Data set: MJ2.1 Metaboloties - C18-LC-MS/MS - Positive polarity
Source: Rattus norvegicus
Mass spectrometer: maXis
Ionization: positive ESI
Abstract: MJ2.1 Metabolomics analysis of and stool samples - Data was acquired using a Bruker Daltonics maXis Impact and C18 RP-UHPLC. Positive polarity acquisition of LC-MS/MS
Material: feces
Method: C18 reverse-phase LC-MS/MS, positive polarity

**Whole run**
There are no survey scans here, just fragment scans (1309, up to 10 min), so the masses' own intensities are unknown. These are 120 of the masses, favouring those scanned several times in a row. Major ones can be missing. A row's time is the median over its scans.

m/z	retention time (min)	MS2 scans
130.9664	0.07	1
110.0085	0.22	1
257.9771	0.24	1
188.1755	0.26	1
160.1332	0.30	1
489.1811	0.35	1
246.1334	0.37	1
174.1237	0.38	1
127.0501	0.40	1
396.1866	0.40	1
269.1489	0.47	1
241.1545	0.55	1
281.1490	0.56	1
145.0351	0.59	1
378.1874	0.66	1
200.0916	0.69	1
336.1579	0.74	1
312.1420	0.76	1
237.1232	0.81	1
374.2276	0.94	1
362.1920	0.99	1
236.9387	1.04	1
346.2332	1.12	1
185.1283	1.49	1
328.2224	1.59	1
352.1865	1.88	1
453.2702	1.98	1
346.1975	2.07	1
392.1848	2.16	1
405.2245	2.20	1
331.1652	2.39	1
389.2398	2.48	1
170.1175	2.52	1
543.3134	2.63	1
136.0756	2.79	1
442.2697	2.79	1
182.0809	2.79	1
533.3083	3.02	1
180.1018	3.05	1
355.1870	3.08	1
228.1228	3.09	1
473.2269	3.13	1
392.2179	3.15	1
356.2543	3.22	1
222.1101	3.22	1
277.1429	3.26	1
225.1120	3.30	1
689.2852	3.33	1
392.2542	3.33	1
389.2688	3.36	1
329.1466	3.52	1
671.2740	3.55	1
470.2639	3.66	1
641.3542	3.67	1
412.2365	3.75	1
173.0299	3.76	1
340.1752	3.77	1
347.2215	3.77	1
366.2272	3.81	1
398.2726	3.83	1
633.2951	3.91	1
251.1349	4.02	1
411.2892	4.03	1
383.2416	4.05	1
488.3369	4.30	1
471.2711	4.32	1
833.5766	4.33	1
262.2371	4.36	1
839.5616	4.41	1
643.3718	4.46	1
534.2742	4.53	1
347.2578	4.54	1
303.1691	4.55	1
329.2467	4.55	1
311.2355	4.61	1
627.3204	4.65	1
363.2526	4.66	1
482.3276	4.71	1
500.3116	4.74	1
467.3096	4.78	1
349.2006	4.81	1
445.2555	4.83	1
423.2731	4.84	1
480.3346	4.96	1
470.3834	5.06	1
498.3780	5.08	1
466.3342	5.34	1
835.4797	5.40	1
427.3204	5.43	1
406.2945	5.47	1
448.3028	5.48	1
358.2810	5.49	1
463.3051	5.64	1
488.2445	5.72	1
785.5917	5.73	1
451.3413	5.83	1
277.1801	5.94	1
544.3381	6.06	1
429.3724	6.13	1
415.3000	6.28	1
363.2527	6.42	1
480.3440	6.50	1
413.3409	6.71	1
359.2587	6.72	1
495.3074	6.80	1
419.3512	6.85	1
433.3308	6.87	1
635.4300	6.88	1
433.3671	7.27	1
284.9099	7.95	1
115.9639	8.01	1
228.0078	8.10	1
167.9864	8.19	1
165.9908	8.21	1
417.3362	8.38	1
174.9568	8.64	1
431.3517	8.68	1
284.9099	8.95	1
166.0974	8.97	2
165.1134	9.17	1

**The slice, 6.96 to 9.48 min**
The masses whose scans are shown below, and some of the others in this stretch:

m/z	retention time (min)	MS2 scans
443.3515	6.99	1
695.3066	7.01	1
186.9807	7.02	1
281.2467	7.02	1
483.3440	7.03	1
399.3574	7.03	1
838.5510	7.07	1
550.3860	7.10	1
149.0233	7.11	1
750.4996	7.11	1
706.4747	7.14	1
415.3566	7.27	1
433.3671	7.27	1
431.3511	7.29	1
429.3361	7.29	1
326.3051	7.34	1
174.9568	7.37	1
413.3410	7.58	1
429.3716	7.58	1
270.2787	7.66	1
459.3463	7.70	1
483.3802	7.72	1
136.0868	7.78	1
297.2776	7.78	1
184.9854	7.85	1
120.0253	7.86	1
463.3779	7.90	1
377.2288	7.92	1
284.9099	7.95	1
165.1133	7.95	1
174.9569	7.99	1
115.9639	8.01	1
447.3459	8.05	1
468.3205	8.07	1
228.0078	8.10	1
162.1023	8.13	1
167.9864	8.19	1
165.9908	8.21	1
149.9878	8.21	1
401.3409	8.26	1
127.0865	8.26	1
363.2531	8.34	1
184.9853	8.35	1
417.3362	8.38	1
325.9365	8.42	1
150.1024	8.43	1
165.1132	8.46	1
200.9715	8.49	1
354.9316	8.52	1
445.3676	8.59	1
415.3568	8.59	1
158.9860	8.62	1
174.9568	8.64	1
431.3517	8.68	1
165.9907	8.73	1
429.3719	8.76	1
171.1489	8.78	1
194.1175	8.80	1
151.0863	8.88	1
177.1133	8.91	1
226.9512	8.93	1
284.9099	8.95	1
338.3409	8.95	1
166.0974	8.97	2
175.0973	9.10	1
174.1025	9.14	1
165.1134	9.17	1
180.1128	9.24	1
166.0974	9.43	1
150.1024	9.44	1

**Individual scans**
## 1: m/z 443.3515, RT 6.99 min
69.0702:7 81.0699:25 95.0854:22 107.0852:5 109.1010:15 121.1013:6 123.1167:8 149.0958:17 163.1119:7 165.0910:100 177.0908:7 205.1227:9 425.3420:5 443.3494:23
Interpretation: Composition C29H47O3+; not identified further. Likely class: Prenol lipids.
Assigned peaks: 443.3494 = precursor; 425.3420 = C29H45O2+ (H2O lost); 205.1227 = C13H17O2+; 177.0908 = C11H13O2+; 165.0910 = C10H13O2+; 163.1119 = C11H15O+; 149.0958 = C10H13O+; 123.1167 = C9H15+; 121.1013 = C9H13+; 109.1010 = C8H13+; 107.0852 = C8H11+; 95.0854 = C7H11+; 81.0699 = C6H9+; 69.0702 = C5H9+

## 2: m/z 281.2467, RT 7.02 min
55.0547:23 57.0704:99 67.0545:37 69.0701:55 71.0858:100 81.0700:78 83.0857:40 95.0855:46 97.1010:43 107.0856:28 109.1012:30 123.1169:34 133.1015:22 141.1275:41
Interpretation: Composition C18H33O2+; not identified further. Likely class: Fatty Acyls.
Assigned peaks: 141.1275 = C9H17O+ (C9H16O lost); 133.1015 = C10H13+; 123.1169 = C9H15+ (C9H18O2 lost); 109.1012 = C8H13+ (C10H20O2 lost); 107.0856 = C8H11+ (C10H22O2 lost); 97.1010 = C7H13+ (C11H20O2 lost); 95.0855 = C7H11+ (C11H22O2 lost); 83.0857 = C6H11+ (C12H22O2 lost); 81.0700 = C6H9+; 71.0858 = C5H11+; 69.0701 = C5H9+; 67.0545 = C5H7+; 57.0704 = C4H9+; 55.0547 = C4H7+

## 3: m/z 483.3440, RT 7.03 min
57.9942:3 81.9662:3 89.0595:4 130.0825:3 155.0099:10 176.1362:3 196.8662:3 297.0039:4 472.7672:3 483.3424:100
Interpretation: Composition C29H48NaO4+; not identified further. Another ion of the same compound would help confirm this.

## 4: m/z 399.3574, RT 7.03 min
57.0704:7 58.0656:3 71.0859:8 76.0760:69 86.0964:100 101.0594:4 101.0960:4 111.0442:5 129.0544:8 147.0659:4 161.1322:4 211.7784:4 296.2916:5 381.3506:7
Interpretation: Likely formula C23H46N2O3 ([M+H]+, ion C23H47N2O3+). Likely class: Carboxylic acids and derivatives.
Assigned peaks: 129.0544 = C6H9O3+; 111.0442 = C6H7O2+; 101.0960 = C6H13O+; 101.0594 = C5H9O2+; 86.0964 = C5H12N+; 76.0760 = C3H10NO+; 71.0859 = C5H11+; 57.0704 = C4H9+

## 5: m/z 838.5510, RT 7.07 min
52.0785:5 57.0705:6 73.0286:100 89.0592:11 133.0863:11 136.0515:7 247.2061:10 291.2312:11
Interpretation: Likely formula C42H76O15 ([M+NH4]+, ion C42H80NO15+).
Chance of each structure for C42H76O15 [M+NH4]+: CCCCCCCCCc1ccc(OCCOCCOCCOCCOCCOCCOCCOCCOCCOCCOCCOCCOCCC(=O)O)cc1 0.20; CCCCCCCCCc1ccc(OCCOCCOCCOCCOCCOCCOCCOCCOCCOCCOCCOCCOCCOC=O)cc1 (in silico) 0.13; CCCCCCCCCc1ccc(OCCOCCOCCOCCOCCOCCOCCOCCOCCOCCOCCOCCOCC(=O)OC)cc1 0.05; something else 0.62
Assigned peaks: 291.2312 = C19H31O2+; 247.2061 = C17H27O+; 133.0863 = C6H13O3+; 89.0592 = C4H9O2+; 73.0286 = C3H5O2+; 57.0705 = C4H9+

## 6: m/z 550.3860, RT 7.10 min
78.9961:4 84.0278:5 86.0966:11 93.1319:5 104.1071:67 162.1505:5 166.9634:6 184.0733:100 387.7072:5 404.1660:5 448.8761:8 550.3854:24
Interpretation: Fragments are those of a lysophosphatidylcholine. Mass fits LPC 20:1, C28H56NO7P, as [M+H]+. The chain is known only by its carbons and double bonds.
Assigned peaks: 550.3854 = precursor; 184.0733 = C5H15NO4P+; 104.1071 = C5H14NO+; 86.0966 = C5H12N+

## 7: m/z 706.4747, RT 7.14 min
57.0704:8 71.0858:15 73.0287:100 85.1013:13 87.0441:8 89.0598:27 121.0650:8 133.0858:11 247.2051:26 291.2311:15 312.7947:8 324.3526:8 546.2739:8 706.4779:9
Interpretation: Likely formula C36H64O12 ([M+NH4]+, ion C36H68NO12+).
Chance of each structure for C36H64O12 [M+NH4]+: CCCCCCCCCc1ccc(OCCOCCOCCOCCOCCOCCOCCOCCOCCOCCOC=O)cc1 (in silico) 0.15; CCCCCCCCCc1ccc(OCCOCCOCCOCCOCCOCCOCCOCCOCCOCC(=O)OC)cc1 0.08; CCCCCCCCCc1ccc(OCCOCCOCCOCCOCCOCCOCCOCCOCCOCCC(=O)O)cc1 0.07; something else 0.70
Assigned peaks: 706.4779 = precursor; 291.2311 = C19H31O2+; 247.2051 = C17H27O+; 133.0858 = C6H13O3+; 121.0650 = C8H9O+; 89.0598 = C4H9O2+; 87.0441 = C4H7O2+; 85.1013 = C6H13+; 73.0287 = C3H5O2+; 71.0858 = C5H11+; 57.0704 = C4H9+

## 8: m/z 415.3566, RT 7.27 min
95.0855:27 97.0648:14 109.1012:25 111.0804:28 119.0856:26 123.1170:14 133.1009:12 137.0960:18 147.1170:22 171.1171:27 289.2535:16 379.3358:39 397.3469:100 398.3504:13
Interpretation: Likely formula C28H46O2 ([M+H]+, ion C28H47O2+). Likely class: Steroids and steroid derivatives.
Assigned peaks: 397.3469 = C28H45O+ (H2O lost); 379.3358 = C28H43+ (2 H2O lost); 289.2535 = C20H33O+ (C8H14O lost); 171.1171 = C13H15+; 147.1170 = C11H15+; 137.0960 = C9H13O+; 133.1009 = C10H13+; 123.1170 = C9H15+; 119.0856 = C9H11+; 111.0804 = C7H11O+; 109.1012 = C8H13+; 97.0648 = C6H9O+; 95.0855 = C7H11+

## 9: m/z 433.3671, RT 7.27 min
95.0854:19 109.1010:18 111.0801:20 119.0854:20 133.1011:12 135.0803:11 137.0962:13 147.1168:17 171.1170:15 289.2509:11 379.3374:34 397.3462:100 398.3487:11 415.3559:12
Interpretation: Likely formula C28H48O3 ([M+H]+, ion C28H49O3+). Likely class: Steroids and steroid derivatives.
Assigned peaks: 415.3559 = C28H47O2+ (H2O lost); 397.3462 = C28H45O+ (2 H2O lost); 379.3374 = C28H43+ (3 H2O lost); 171.1170 = C13H15+; 147.1168 = C11H15+; 137.0962 = C9H13O+; 135.0803 = C9H11O+; 133.1011 = C10H13+; 119.0854 = C9H11+; 111.0801 = C7H11O+; 109.1010 = C8H13+; 95.0854 = C7H11+

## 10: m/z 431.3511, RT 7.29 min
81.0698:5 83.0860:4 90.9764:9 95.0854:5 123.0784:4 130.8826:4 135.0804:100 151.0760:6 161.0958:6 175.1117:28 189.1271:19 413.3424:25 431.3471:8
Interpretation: Composition C28H47O3+; not identified further.
Assigned peaks: 431.3471 = precursor; 413.3424 = C28H45O2+ (H2O lost); 189.1271 = C13H17O+; 175.1117 = C12H15O+; 161.0958 = C11H13O+; 151.0760 = C9H11O2+; 135.0804 = C9H11O+; 95.0854 = C7H11+; 83.0860 = C6H11+; 81.0698 = C6H9+

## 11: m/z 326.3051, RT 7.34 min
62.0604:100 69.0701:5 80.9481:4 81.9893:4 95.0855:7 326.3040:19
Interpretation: NAE 18:1, C20H39NO2, [M+H]+; N-acylethanolamine by its class-specific fragments.
Assigned peaks: 326.3040 = precursor; 95.0855 = C7H11+; 69.0701 = C5H9+; 62.0604 = C2H8NO+

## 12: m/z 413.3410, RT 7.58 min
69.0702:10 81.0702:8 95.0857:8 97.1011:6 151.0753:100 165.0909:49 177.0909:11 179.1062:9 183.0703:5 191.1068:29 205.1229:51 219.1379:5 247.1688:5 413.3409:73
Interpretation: Composition C28H45O2+; not identified further.
Assigned peaks: 413.3409 = precursor; 247.1688 = C16H23O2+ (C12H22 lost); 219.1379 = C14H19O2+ (C14H26 lost); 205.1229 = C13H17O2+; 191.1068 = C12H15O2+; 179.1062 = C11H15O2+; 177.0909 = C11H13O2+; 165.0909 = C10H13O2+; 151.0753 = C9H11O2+; 97.1011 = C7H13+; 95.0857 = C7H11+; 81.0702 = C6H9+; 69.0702 = C5H9+

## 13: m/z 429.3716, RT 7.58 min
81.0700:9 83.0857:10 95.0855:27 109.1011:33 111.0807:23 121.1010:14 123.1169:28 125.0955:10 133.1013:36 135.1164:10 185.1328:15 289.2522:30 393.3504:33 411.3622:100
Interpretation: Composition C29H49O2+; not identified further. Likely class: Steroids and steroid derivatives.
Assigned peaks: 411.3622 = C29H47O+ (H2O lost); 393.3504 = C29H45+ (2 H2O lost); 289.2522 = C20H33O+ (C9H16O lost); 185.1328 = C14H17+; 135.1164 = C10H15+; 133.1013 = C10H13+; 125.0955 = C8H13O+; 123.1169 = C9H15+; 121.1010 = C9H13+; 111.0807 = C7H11O+; 109.1011 = C8H13+; 95.0855 = C7H11+; 83.0857 = C6H11+; 81.0700 = C6H9+

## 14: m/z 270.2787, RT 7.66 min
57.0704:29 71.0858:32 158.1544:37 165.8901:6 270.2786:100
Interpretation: Likely formula C17H35NO ([M+H]+, ion C17H36NO+).
Chance of each structure for C17H35NO [M+H]+: N,N-bis(2-ethylhexyl)formamide, CCCCC(CC)CN(C=O)CC(CC)CCCC 0.28; N,N-dioctylformamide, CCCCCCCCN(C=O)CCCCCCCC 0.06; N-octylnonanamide, CCCCCCCCNC(=O)CCCCCCCC 0.04; something else 0.62
Assigned peaks: 270.2786 = precursor; 158.1544 = C9H20NO+ (C8H16 lost); 71.0858 = C5H11+ (C12H25NO lost); 57.0704 = C4H9+

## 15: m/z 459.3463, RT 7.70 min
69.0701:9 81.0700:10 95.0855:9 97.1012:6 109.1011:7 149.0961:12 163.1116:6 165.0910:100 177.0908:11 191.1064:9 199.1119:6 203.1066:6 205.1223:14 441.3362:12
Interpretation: Composition C29H47O4+; not identified further. Likely class: Prenol lipids.
Assigned peaks: 441.3362 = C29H45O3+ (H2O lost); 205.1223 = C13H17O2+; 203.1066 = C13H15O2+; 199.1119 = C14H15O+; 191.1064 = C12H15O2+; 177.0908 = C11H13O2+; 165.0910 = C10H13O2+; 163.1116 = C11H15O+; 149.0961 = C10H13O+; 109.1011 = C8H13+; 97.1012 = C7H13+; 95.0855 = C7H11+; 81.0700 = C6H9+; 69.0701 = C5H9+

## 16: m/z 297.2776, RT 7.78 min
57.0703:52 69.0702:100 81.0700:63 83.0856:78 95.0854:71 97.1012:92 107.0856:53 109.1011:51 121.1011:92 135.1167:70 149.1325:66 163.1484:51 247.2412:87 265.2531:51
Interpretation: Composition C19H37O2+; not identified further. Likely class: Fatty Acyls.
Assigned peaks: 265.2531 = C18H33O+ (CH4O lost); 247.2412 = C18H31+; 163.1484 = C12H19+; 149.1325 = C11H17+; 135.1167 = C10H15+; 121.1011 = C9H13+; 109.1011 = C8H13+ (C11H24O2 lost); 107.0856 = C8H11+; 97.1012 = C7H13+; 95.0854 = C7H11+; 83.0856 = C6H11+; 81.0700 = C6H9+; 69.0702 = C5H9+; 57.0703 = C4H9+

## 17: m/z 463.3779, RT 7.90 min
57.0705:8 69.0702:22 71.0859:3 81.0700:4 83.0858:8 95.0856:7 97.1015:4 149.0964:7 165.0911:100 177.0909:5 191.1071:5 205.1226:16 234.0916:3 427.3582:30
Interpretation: Likely formula C29H50O4 ([M+H]+, ion C29H51O4+). Likely class: Prenol lipids.
Chance of each structure for C29H50O4 [M+H]+: Cc1c(C)c2c(c(C)c1O)CCC(C)(CCCC(C)CCCC(C)(O)CCCC(C)(C)O)O2 0.45; Cc1c(C)c2c(c(C)c1O)CCC(C)(CCCC(C)CC(O)CC(C)CCCC(C)(C)O)O2 0.07; CC1=C(C)C(=O)C(CCC(C)(O)CCCC(C)CCCC(C)CCCC(C)CO)=C(C)C1=O 0.04; something else 0.44
Assigned peaks: 427.3582 = C29H47O2+ (2 H2O lost); 205.1226 = C13H17O2+; 191.1071 = C12H15O2+; 177.0909 = C11H13O2+; 165.0911 = C10H13O2+; 149.0964 = C10H13O+; 97.1015 = C7H13+; 95.0856 = C7H11+; 83.0858 = C6H11+; 81.0700 = C6H9+; 69.0702 = C5H9+; 57.0705 = C4H9+

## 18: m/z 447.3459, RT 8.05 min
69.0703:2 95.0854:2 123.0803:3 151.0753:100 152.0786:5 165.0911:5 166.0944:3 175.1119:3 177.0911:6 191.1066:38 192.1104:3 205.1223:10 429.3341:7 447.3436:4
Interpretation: Composition C28H47O4+; not identified further. Likely class: Prenol lipids.
Assigned peaks: 447.3436 = precursor; 429.3341 = C28H45O3+ (H2O lost); 205.1223 = C13H17O2+; 191.1066 = C12H15O2+; 177.0911 = C11H13O2+; 165.0911 = C10H13O2+; 151.0753 = C9H11O2+

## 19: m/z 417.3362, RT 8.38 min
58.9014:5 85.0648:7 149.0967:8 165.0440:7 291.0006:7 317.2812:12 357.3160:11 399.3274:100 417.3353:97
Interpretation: Ion formula probably C27H45O3+.
Assigned peaks: 417.3353 = precursor; 399.3274 = C27H43O2+ (H2O lost); 357.3160 = C25H41O+ (C2H4O2 lost); 149.0967 = C10H13O+; 85.0648 = C5H9O+

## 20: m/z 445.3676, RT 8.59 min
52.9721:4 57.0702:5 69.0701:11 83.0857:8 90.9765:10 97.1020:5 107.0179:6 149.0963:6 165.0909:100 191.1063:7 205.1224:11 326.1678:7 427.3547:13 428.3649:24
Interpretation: Composition C29H49O3+; not identified further. Likely class: Prenol lipids.
Assigned peaks: 428.3649 = C29H48O2+•; 205.1224 = C13H17O2+; 191.1063 = C12H15O2+; 165.0909 = C10H13O2+; 149.0963 = C10H13O+; 97.1020 = C7H13+; 83.0857 = C6H11+; 69.0701 = C5H9+; 57.0702 = C4H9+

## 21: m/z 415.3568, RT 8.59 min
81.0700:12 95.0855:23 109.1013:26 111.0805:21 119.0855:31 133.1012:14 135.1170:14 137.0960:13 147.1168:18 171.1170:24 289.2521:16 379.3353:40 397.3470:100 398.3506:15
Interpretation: Likely formula C28H46O2 ([M+H]+, ion C28H47O2+). Likely class: Steroids and steroid derivatives.
Assigned peaks: 397.3470 = C28H45O+ (H2O lost); 379.3353 = C28H43+ (2 H2O lost); 289.2521 = C20H33O+ (C8H14O lost); 171.1170 = C13H15+; 147.1168 = C11H15+; 137.0960 = C9H13O+; 135.1170 = C10H15+; 133.1012 = C10H13+; 119.0855 = C9H11+; 111.0805 = C7H11O+; 109.1013 = C8H13+; 95.0855 = C7H11+; 81.0700 = C6H9+

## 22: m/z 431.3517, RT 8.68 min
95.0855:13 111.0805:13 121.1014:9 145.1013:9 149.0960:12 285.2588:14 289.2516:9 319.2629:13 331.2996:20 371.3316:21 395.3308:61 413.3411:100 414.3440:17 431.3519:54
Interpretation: Composition C28H47O3+; not identified further.
Assigned peaks: 431.3519 = precursor; 413.3411 = C28H45O2+ (H2O lost); 395.3308 = C28H43O+ (2 H2O lost); 371.3316 = C26H43O+ (C2H4O2 lost); 331.2996 = C23H39O+ (C5H8O2 lost); 319.2629 = C21H35O2+ (C7H12O lost); 289.2516 = C20H33O+ (C8H14O2 lost); 285.2588 = C21H33+ (C7H14O3 lost); 149.0960 = C10H13O+; 145.1013 = C11H13+; 121.1014 = C9H13+; 111.0805 = C7H11O+; 95.0855 = C7H11+

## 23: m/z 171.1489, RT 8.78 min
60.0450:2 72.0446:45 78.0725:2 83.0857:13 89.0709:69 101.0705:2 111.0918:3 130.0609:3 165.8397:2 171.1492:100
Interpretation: Likely formula C9H18N2O ([M+H]+, ion C9H19N2O+).
Chance of each structure for C9H18N2O [M+H]+: 3-Cyclohexyl-1,1-dimethylurea, CN(C)C(=O)NC1CCCCC1 0.28; something else 0.72
Assigned peaks: 171.1492 = precursor; 111.0918 = C6H11N2+ (C3H8O lost); 89.0709 = C3H9N2O+ (C6H10 lost); 83.0857 = C6H11+ (C3H8N2O lost); 72.0446 = C3H6NO+ (C6H13N lost)

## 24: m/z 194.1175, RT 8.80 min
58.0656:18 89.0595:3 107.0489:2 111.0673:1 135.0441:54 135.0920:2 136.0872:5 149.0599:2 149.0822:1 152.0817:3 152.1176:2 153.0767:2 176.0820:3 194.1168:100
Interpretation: Composition C11H16NO2+; not identified further.
Chance of each structure for C11H16NO2 [M]+: (4-carboxyphenyl)methyl-trimethylazanium, C[N+](C)(C)Cc1ccc(C(=O)O)cc1 0.41; something else 0.59
Assigned peaks: 194.1168 = precursor; 135.0441 = C8H7O2+ (C3H9N lost); 107.0489 = C7H7O+ (C4H9NO lost); 58.0656 = C3H8N+ (C8H8O2 lost)

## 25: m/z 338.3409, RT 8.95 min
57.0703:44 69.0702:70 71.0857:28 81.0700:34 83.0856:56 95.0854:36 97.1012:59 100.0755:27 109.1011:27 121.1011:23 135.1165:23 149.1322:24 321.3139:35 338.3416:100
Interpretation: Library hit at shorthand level: FA 22:1 amide | C22H43NO | [M+H]+.
Assigned peaks: 338.3416 = precursor; 321.3139 = C22H41O+ (NH3 lost); 149.1322 = C11H17+; 135.1165 = C10H15+; 121.1011 = C9H13+; 109.1011 = C8H13+; 100.0755 = C5H10NO+; 97.1012 = C7H13+; 95.0854 = C7H11+; 83.0856 = C6H11+; 81.0700 = C6H9+; 71.0857 = C5H11+; 69.0702 = C5H9+; 57.0703 = C4H9+

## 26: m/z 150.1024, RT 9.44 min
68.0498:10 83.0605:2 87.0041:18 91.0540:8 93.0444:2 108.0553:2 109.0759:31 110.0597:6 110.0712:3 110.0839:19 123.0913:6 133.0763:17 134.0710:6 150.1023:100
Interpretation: Composition C8H12N3+; not identified further.
Assigned peaks: 150.1023 = precursor; 134.0710 = C7H8N3+ (CH4 lost); 133.0763 = C8H9N2+ (NH3 lost); 123.0913 = C7H11N2+ (HCN lost); 110.0712 = C5H8N3+ (C3H4 lost); 109.0759 = C6H9N2+ (C2H3N lost); 108.0553 = C5H6N3+ (C3H6 lost); 93.0444 = C5H5N2+ (C3H7N lost); 91.0540 = C7H7+ (CH5N3 lost); 83.0605 = C4H7N2+ (C4H5N lost); 68.0498 = C4H6N+ (C4H6N2 lost)

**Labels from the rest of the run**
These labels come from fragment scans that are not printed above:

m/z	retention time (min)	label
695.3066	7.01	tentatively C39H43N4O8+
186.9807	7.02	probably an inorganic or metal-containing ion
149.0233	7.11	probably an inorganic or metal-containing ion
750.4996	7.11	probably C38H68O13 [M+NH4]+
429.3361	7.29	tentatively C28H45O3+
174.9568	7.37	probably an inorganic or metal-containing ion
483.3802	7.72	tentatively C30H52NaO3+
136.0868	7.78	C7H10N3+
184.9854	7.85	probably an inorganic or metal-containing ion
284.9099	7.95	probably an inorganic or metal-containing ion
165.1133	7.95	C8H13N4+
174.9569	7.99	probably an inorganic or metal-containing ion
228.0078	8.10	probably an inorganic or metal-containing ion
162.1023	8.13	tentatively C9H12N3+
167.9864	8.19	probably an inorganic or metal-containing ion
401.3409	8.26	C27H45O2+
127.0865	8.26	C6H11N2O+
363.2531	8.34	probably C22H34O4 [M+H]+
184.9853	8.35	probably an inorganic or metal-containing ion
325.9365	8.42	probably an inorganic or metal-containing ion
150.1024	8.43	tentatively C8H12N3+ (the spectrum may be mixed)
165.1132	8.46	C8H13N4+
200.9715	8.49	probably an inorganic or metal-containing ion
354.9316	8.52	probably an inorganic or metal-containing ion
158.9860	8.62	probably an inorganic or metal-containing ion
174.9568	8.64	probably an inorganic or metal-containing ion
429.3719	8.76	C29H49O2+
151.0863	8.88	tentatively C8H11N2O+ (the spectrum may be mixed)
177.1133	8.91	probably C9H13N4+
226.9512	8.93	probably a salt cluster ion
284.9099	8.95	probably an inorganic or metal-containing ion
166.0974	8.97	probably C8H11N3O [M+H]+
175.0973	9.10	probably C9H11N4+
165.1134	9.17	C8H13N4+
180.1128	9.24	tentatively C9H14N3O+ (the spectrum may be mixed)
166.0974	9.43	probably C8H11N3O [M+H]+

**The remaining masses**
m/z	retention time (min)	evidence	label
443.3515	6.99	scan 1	C29H47O3+
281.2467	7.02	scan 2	C18H33O2+
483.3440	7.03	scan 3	probably C29H48NaO4+
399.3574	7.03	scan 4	probably C23H46N2O3 [M+H]+
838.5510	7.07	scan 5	probably C42H76O15 [M+NH4]+
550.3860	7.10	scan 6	LPC 20:1, C28H56NO7P [M+H]+
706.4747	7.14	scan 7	probably C36H64O12 [M+NH4]+
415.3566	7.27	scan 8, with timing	probably [M+H-H2O]+ of the molecule that gives 433.3671 (C28H48O3)
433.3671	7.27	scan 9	probably C28H48O3 [M+H]+
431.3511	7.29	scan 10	C28H47O3+
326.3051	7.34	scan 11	NAE 18:1, C20H39NO2 [M+H]+
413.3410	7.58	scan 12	C28H45O2+
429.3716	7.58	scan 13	C29H49O2+
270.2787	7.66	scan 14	probably C17H35NO [M+H]+
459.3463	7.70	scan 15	C29H47O4+
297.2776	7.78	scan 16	C19H37O2+
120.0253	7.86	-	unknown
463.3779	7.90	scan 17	probably C29H50O4 [M+H]+
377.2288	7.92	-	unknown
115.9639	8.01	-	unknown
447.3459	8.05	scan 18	C28H47O4+
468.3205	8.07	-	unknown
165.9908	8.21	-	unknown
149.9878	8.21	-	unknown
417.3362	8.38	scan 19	tentatively C27H45O3+
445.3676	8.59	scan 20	C29H49O3+
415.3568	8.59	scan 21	probably C28H46O2 [M+H]+
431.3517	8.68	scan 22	C28H47O3+
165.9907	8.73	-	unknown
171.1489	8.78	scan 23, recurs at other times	probably C9H18N2O [M+H]+ (perhaps background, or a peak's tail)
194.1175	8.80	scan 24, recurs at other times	C11H16NO2+ (perhaps background, or a peak's tail)
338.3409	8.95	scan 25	putatively FA 22:1 amide, C22H43NO [M+H]+, usually a lab contaminant
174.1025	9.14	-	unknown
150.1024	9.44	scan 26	C8H12N3+

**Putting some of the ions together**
- At 7.27 min, 2 masses probably come from one molecule, C28H48O3: 433.3671 [M+H]+ and 415.3566 [M+H-H2O]+.